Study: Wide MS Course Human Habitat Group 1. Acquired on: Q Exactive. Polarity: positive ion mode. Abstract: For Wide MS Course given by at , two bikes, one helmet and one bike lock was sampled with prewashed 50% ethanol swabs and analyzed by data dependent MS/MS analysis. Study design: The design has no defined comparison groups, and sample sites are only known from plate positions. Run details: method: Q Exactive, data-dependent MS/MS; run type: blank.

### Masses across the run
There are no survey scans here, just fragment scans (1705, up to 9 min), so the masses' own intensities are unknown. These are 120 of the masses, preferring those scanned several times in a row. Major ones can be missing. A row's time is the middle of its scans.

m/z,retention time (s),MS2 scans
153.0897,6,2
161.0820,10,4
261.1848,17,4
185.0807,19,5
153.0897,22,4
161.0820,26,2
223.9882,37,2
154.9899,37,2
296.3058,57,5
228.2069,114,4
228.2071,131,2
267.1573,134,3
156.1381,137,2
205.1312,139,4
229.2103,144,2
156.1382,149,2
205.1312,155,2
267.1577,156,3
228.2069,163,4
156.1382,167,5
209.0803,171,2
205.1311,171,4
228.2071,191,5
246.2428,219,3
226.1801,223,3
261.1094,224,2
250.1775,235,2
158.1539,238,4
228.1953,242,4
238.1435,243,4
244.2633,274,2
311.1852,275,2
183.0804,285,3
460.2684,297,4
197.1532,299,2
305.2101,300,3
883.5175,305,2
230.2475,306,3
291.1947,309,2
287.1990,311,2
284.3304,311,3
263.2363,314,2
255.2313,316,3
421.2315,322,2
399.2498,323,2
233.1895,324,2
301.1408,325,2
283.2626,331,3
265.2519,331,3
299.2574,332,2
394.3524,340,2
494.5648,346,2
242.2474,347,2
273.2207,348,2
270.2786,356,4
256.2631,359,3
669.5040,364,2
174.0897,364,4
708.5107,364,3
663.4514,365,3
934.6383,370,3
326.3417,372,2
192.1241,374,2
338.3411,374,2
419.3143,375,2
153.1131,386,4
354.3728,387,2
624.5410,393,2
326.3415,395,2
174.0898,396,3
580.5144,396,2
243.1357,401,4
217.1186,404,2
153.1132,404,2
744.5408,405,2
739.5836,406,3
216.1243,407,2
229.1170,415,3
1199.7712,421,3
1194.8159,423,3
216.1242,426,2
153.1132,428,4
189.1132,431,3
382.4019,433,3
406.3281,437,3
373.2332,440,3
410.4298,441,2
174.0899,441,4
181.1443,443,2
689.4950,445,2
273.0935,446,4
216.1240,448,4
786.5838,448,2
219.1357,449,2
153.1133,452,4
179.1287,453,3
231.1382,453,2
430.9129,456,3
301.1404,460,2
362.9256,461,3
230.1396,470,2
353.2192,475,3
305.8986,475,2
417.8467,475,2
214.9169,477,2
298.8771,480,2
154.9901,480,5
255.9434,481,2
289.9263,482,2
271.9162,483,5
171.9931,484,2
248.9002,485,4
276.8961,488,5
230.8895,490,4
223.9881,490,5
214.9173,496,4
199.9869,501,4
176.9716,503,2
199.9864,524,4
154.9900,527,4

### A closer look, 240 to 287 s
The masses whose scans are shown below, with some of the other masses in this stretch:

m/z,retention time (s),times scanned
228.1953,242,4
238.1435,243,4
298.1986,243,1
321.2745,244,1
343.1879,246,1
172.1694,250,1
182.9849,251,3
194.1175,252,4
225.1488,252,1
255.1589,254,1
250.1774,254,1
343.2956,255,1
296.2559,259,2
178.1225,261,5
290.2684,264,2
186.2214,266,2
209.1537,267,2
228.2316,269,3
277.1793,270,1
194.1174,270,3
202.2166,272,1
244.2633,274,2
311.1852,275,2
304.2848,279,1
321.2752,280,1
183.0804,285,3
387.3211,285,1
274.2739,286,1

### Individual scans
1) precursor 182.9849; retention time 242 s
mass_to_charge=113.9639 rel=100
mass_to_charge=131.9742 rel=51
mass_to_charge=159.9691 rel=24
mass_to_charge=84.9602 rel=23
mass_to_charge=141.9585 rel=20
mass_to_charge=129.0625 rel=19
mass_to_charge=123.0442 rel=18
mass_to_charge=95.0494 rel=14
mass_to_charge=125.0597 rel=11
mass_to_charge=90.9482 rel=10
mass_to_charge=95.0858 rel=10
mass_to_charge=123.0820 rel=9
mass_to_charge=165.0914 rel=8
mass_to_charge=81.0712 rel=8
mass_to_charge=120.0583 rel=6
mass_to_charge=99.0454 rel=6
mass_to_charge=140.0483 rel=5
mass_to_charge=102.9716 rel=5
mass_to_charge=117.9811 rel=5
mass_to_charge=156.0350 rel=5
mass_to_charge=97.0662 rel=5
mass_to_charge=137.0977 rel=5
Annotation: Reads as inorganic or metal-containing ion.

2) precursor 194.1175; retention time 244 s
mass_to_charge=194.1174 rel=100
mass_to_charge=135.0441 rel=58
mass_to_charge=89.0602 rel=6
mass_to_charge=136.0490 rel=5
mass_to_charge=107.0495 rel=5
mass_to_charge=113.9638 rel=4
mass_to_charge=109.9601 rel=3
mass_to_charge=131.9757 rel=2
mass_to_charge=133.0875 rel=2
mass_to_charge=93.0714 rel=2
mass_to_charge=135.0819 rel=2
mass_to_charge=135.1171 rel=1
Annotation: The ion is C11H16NO2+.

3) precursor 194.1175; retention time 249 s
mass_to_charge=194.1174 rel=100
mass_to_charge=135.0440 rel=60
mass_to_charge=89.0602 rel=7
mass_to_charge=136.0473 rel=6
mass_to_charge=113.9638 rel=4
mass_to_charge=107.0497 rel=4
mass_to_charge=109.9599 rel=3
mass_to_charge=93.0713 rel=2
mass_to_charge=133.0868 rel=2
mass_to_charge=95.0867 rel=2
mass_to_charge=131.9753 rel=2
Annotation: Assigned product ions: 135.0440 C8H7O2+, 107.0497 C7H7O+. The ion is C11H16NO2+.

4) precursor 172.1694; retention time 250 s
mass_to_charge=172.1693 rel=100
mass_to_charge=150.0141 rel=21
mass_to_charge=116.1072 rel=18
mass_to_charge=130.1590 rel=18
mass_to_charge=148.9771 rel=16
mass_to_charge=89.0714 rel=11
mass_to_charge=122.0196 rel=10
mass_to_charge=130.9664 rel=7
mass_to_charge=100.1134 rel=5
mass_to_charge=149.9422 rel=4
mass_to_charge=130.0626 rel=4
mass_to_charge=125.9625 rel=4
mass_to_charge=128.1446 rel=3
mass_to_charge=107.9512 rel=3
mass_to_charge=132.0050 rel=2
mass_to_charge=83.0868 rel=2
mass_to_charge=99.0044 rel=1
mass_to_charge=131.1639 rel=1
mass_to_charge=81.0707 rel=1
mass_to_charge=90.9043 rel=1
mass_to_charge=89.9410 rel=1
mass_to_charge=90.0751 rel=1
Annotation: Fragment formulas: 130.1590 C8H20N+, 116.1072 C6H14NO+. Ion C10H22NO+, likely [M+H]+ of C10H21NO; structure open.

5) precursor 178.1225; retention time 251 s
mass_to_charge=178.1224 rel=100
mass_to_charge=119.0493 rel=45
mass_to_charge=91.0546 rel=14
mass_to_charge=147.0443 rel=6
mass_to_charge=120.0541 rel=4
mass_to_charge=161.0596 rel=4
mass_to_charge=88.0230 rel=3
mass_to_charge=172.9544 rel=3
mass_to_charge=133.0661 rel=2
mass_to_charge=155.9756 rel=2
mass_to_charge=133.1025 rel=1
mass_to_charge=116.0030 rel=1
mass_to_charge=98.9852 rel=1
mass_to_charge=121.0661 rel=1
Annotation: The ion is C11H16NO+.

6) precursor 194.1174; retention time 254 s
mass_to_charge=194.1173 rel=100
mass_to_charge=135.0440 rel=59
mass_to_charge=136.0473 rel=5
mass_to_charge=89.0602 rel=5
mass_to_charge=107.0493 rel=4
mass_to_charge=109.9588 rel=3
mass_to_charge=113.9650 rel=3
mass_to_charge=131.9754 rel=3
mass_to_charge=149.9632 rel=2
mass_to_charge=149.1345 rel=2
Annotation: The ion is C11H16NO2+.

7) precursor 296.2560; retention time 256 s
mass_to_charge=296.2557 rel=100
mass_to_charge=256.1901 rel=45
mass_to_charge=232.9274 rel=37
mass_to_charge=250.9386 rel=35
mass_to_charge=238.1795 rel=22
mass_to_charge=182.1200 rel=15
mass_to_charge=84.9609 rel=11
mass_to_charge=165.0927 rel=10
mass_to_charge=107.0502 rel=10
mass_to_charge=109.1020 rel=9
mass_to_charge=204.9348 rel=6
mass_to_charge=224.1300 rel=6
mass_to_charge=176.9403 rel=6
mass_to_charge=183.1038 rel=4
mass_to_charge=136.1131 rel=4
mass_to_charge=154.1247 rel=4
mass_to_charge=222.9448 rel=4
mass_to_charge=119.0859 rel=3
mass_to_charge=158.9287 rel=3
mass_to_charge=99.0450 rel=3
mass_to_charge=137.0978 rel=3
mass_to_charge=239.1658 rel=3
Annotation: Unknown.

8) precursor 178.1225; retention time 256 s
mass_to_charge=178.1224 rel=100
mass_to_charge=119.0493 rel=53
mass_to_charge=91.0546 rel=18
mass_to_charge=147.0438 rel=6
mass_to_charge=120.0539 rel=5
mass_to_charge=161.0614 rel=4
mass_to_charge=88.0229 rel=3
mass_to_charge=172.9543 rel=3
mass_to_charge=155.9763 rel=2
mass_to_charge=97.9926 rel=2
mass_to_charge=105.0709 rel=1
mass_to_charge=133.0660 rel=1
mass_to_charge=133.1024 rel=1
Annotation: Assigned product ions: 119.0493 C8H7O+, 91.0546 C7H7+. The ion is C11H16NO+.

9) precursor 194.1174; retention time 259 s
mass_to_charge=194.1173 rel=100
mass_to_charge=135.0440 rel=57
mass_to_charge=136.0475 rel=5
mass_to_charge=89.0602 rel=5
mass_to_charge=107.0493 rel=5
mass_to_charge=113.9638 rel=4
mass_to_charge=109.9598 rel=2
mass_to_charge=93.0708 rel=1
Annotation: Assigned ions: 135.0440 C8H7O2+, 107.0493 C7H7O+. The ion is C11H16NO2+.

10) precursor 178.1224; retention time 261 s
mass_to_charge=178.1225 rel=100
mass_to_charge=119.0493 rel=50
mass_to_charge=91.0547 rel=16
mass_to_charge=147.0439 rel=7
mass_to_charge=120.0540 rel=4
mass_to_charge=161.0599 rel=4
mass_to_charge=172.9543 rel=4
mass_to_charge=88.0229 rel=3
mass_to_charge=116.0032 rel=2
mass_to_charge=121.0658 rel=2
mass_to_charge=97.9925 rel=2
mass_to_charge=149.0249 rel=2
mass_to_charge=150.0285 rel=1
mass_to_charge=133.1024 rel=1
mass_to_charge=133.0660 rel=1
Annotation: The ion is C11H16NO+.

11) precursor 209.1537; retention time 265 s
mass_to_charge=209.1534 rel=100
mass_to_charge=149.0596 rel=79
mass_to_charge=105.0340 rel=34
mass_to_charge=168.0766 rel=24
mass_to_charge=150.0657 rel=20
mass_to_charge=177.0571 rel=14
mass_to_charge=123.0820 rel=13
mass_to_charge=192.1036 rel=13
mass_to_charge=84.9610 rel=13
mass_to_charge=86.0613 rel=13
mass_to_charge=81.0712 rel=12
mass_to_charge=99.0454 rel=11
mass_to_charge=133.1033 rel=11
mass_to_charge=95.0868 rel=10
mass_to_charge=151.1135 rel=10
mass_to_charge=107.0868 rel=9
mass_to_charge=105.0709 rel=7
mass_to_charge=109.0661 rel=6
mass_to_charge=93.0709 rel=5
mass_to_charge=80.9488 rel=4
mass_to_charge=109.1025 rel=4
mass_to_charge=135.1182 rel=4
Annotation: Best ion formula, uncertain: C13H21O2+. A better scan would help confirm this. Some main peaks are unassigned, so the spectrum may be mixed.

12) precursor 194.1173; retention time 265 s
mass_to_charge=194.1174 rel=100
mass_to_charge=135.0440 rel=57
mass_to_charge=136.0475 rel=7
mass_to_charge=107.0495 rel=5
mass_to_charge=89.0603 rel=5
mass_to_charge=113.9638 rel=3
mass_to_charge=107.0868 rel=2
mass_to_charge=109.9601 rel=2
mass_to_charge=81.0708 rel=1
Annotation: Assigned product ions: 135.0440 C8H7O2+, 107.0495 C7H7O+. The ion is C11H16NO2+.

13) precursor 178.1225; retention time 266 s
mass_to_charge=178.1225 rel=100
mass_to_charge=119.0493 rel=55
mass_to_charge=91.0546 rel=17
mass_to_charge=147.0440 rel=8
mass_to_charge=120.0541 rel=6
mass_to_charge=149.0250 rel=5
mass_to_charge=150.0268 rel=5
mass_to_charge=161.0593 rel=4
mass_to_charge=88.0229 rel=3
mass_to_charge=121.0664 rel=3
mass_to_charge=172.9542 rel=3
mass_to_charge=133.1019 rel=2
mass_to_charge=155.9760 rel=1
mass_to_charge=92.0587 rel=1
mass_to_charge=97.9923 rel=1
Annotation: The ion is C11H16NO+.

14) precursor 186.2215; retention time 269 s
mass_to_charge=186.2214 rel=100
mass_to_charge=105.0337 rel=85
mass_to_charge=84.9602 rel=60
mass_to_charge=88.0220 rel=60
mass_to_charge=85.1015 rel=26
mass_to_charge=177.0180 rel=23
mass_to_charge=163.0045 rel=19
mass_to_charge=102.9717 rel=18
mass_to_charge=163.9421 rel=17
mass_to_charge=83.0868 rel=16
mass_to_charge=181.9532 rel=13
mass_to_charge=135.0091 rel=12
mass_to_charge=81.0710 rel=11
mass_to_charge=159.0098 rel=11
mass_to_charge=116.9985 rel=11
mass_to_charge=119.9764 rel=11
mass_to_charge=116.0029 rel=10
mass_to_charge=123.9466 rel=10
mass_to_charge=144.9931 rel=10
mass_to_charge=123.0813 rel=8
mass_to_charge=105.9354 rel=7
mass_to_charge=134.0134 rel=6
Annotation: Best ion formula, uncertain: C12H28N+. This spectrum alone may not be enough to confirm it. Some main peaks are unassigned, so the spectrum may be mixed.

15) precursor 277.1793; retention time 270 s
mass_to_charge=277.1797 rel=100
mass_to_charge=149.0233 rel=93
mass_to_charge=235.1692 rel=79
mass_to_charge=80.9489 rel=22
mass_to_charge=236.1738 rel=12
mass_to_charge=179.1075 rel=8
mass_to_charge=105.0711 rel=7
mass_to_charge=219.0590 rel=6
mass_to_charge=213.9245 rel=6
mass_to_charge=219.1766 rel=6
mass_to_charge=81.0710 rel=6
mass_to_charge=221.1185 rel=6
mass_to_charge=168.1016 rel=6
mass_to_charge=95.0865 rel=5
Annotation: Fragments: 235.1692 C15H23O2+, 221.1185 C13H17O3+, 179.1075 C11H15O2+, 149.0233 C8H5O3+, 105.0711 C8H9+, 81.0710 C6H9+. Best ion formula, uncertain: C17H25O3+.

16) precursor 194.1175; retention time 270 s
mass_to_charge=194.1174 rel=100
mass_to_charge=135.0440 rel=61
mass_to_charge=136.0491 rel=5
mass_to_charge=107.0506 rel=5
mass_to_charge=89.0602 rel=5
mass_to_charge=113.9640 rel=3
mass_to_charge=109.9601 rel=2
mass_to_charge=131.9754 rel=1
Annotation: The ion is C11H16NO2+.

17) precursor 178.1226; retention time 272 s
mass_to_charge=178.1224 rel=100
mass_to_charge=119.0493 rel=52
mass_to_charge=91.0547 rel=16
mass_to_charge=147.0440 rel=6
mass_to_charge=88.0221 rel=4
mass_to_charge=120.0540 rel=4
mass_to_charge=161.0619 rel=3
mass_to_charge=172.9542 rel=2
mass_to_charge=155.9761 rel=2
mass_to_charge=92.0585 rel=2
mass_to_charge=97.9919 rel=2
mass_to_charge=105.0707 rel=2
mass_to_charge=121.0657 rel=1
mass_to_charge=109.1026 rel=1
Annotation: The ion is C11H16NO+.

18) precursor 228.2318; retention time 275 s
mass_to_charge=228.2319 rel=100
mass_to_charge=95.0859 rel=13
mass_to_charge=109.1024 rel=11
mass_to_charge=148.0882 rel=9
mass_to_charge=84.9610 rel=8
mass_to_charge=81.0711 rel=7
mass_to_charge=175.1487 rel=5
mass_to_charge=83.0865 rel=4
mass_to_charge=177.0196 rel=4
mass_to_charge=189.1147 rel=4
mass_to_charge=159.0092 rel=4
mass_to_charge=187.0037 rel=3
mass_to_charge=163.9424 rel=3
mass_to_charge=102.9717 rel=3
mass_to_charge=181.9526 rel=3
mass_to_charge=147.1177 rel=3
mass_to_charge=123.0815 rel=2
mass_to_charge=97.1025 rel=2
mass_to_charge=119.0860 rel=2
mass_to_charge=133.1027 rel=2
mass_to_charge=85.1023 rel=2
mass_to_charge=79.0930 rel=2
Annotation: Best ion formula, uncertain: C14H30NO+.

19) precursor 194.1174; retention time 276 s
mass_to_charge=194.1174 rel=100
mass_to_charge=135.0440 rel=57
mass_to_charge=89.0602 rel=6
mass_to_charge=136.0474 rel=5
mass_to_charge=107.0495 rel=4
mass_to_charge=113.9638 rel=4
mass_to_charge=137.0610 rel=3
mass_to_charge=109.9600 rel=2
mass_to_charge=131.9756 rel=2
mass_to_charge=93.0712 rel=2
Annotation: The ion is C11H16NO2+.

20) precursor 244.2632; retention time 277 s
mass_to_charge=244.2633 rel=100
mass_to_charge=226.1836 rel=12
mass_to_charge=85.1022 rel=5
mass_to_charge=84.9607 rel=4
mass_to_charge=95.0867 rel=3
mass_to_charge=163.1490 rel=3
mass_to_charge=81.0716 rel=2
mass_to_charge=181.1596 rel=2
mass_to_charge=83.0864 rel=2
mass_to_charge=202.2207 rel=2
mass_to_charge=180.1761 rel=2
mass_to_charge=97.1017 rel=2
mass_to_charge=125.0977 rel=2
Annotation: Best ion formula, uncertain: C15H34NO+. A better scan would help confirm this.

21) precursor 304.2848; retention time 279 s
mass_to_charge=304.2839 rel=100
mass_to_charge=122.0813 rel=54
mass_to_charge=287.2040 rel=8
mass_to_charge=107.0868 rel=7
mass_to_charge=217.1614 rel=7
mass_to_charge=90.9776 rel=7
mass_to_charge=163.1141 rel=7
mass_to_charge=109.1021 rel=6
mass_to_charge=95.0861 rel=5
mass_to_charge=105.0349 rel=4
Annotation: Ranked ion formulas (unconfirmed): C17H38NO3+ 0.19. Small ions: 122.0813 C4H12NO3+, 95.0861 C7H11+.

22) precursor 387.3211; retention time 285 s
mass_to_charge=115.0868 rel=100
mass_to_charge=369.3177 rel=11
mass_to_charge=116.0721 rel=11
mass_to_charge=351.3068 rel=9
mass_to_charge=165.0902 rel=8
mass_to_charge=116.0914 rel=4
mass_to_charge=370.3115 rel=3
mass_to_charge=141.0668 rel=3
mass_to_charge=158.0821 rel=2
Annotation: Tentatively 3-hydroxyhexadecanoyl ornithine, CCCCCCCCCCCCCC(O)CC(=O)NC(CCCN)C(=O)O or a related isomer (C21H42N2O4, [M+H]+). Likely class: Carboxylic acids and derivatives. A better scan would help confirm this.

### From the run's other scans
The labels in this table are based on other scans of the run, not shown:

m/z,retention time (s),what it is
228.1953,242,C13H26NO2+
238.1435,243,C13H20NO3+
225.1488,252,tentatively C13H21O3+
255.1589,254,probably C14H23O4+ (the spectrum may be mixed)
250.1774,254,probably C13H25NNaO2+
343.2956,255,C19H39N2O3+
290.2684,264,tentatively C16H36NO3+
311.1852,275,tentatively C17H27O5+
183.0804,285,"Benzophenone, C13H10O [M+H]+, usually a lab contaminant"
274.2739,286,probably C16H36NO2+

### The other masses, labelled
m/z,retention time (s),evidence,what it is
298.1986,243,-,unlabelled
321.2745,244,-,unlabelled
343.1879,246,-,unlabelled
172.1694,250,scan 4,probably C10H21NO [M+H]+
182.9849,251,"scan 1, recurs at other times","probably an inorganic or metal-containing ion (perhaps background, or a peak's tail)"
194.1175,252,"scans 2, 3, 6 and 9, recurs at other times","C11H16NO2+ (perhaps background, or a peak's tail)"
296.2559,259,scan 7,unlabelled
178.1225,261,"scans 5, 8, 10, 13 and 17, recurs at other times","C11H16NO+ (perhaps background, or a peak's tail)"
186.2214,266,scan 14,tentatively C12H28N+ (the spectrum may be mixed)
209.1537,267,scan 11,tentatively C13H21O2+ (the spectrum may be mixed)
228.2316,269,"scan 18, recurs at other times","tentatively C14H30NO+ (perhaps background, or a peak's tail)"
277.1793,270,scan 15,tentatively C17H25O3+
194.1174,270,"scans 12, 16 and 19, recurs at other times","C11H16NO2+ (perhaps background, or a peak's tail)"
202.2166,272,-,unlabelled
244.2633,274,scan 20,tentatively C15H34NO+
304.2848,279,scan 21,unlabelled
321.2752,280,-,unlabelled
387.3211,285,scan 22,"tentatively 3-hydroxyhexadecanoyl ornithine or an isomer, C21H42N2O4 [M+H]+"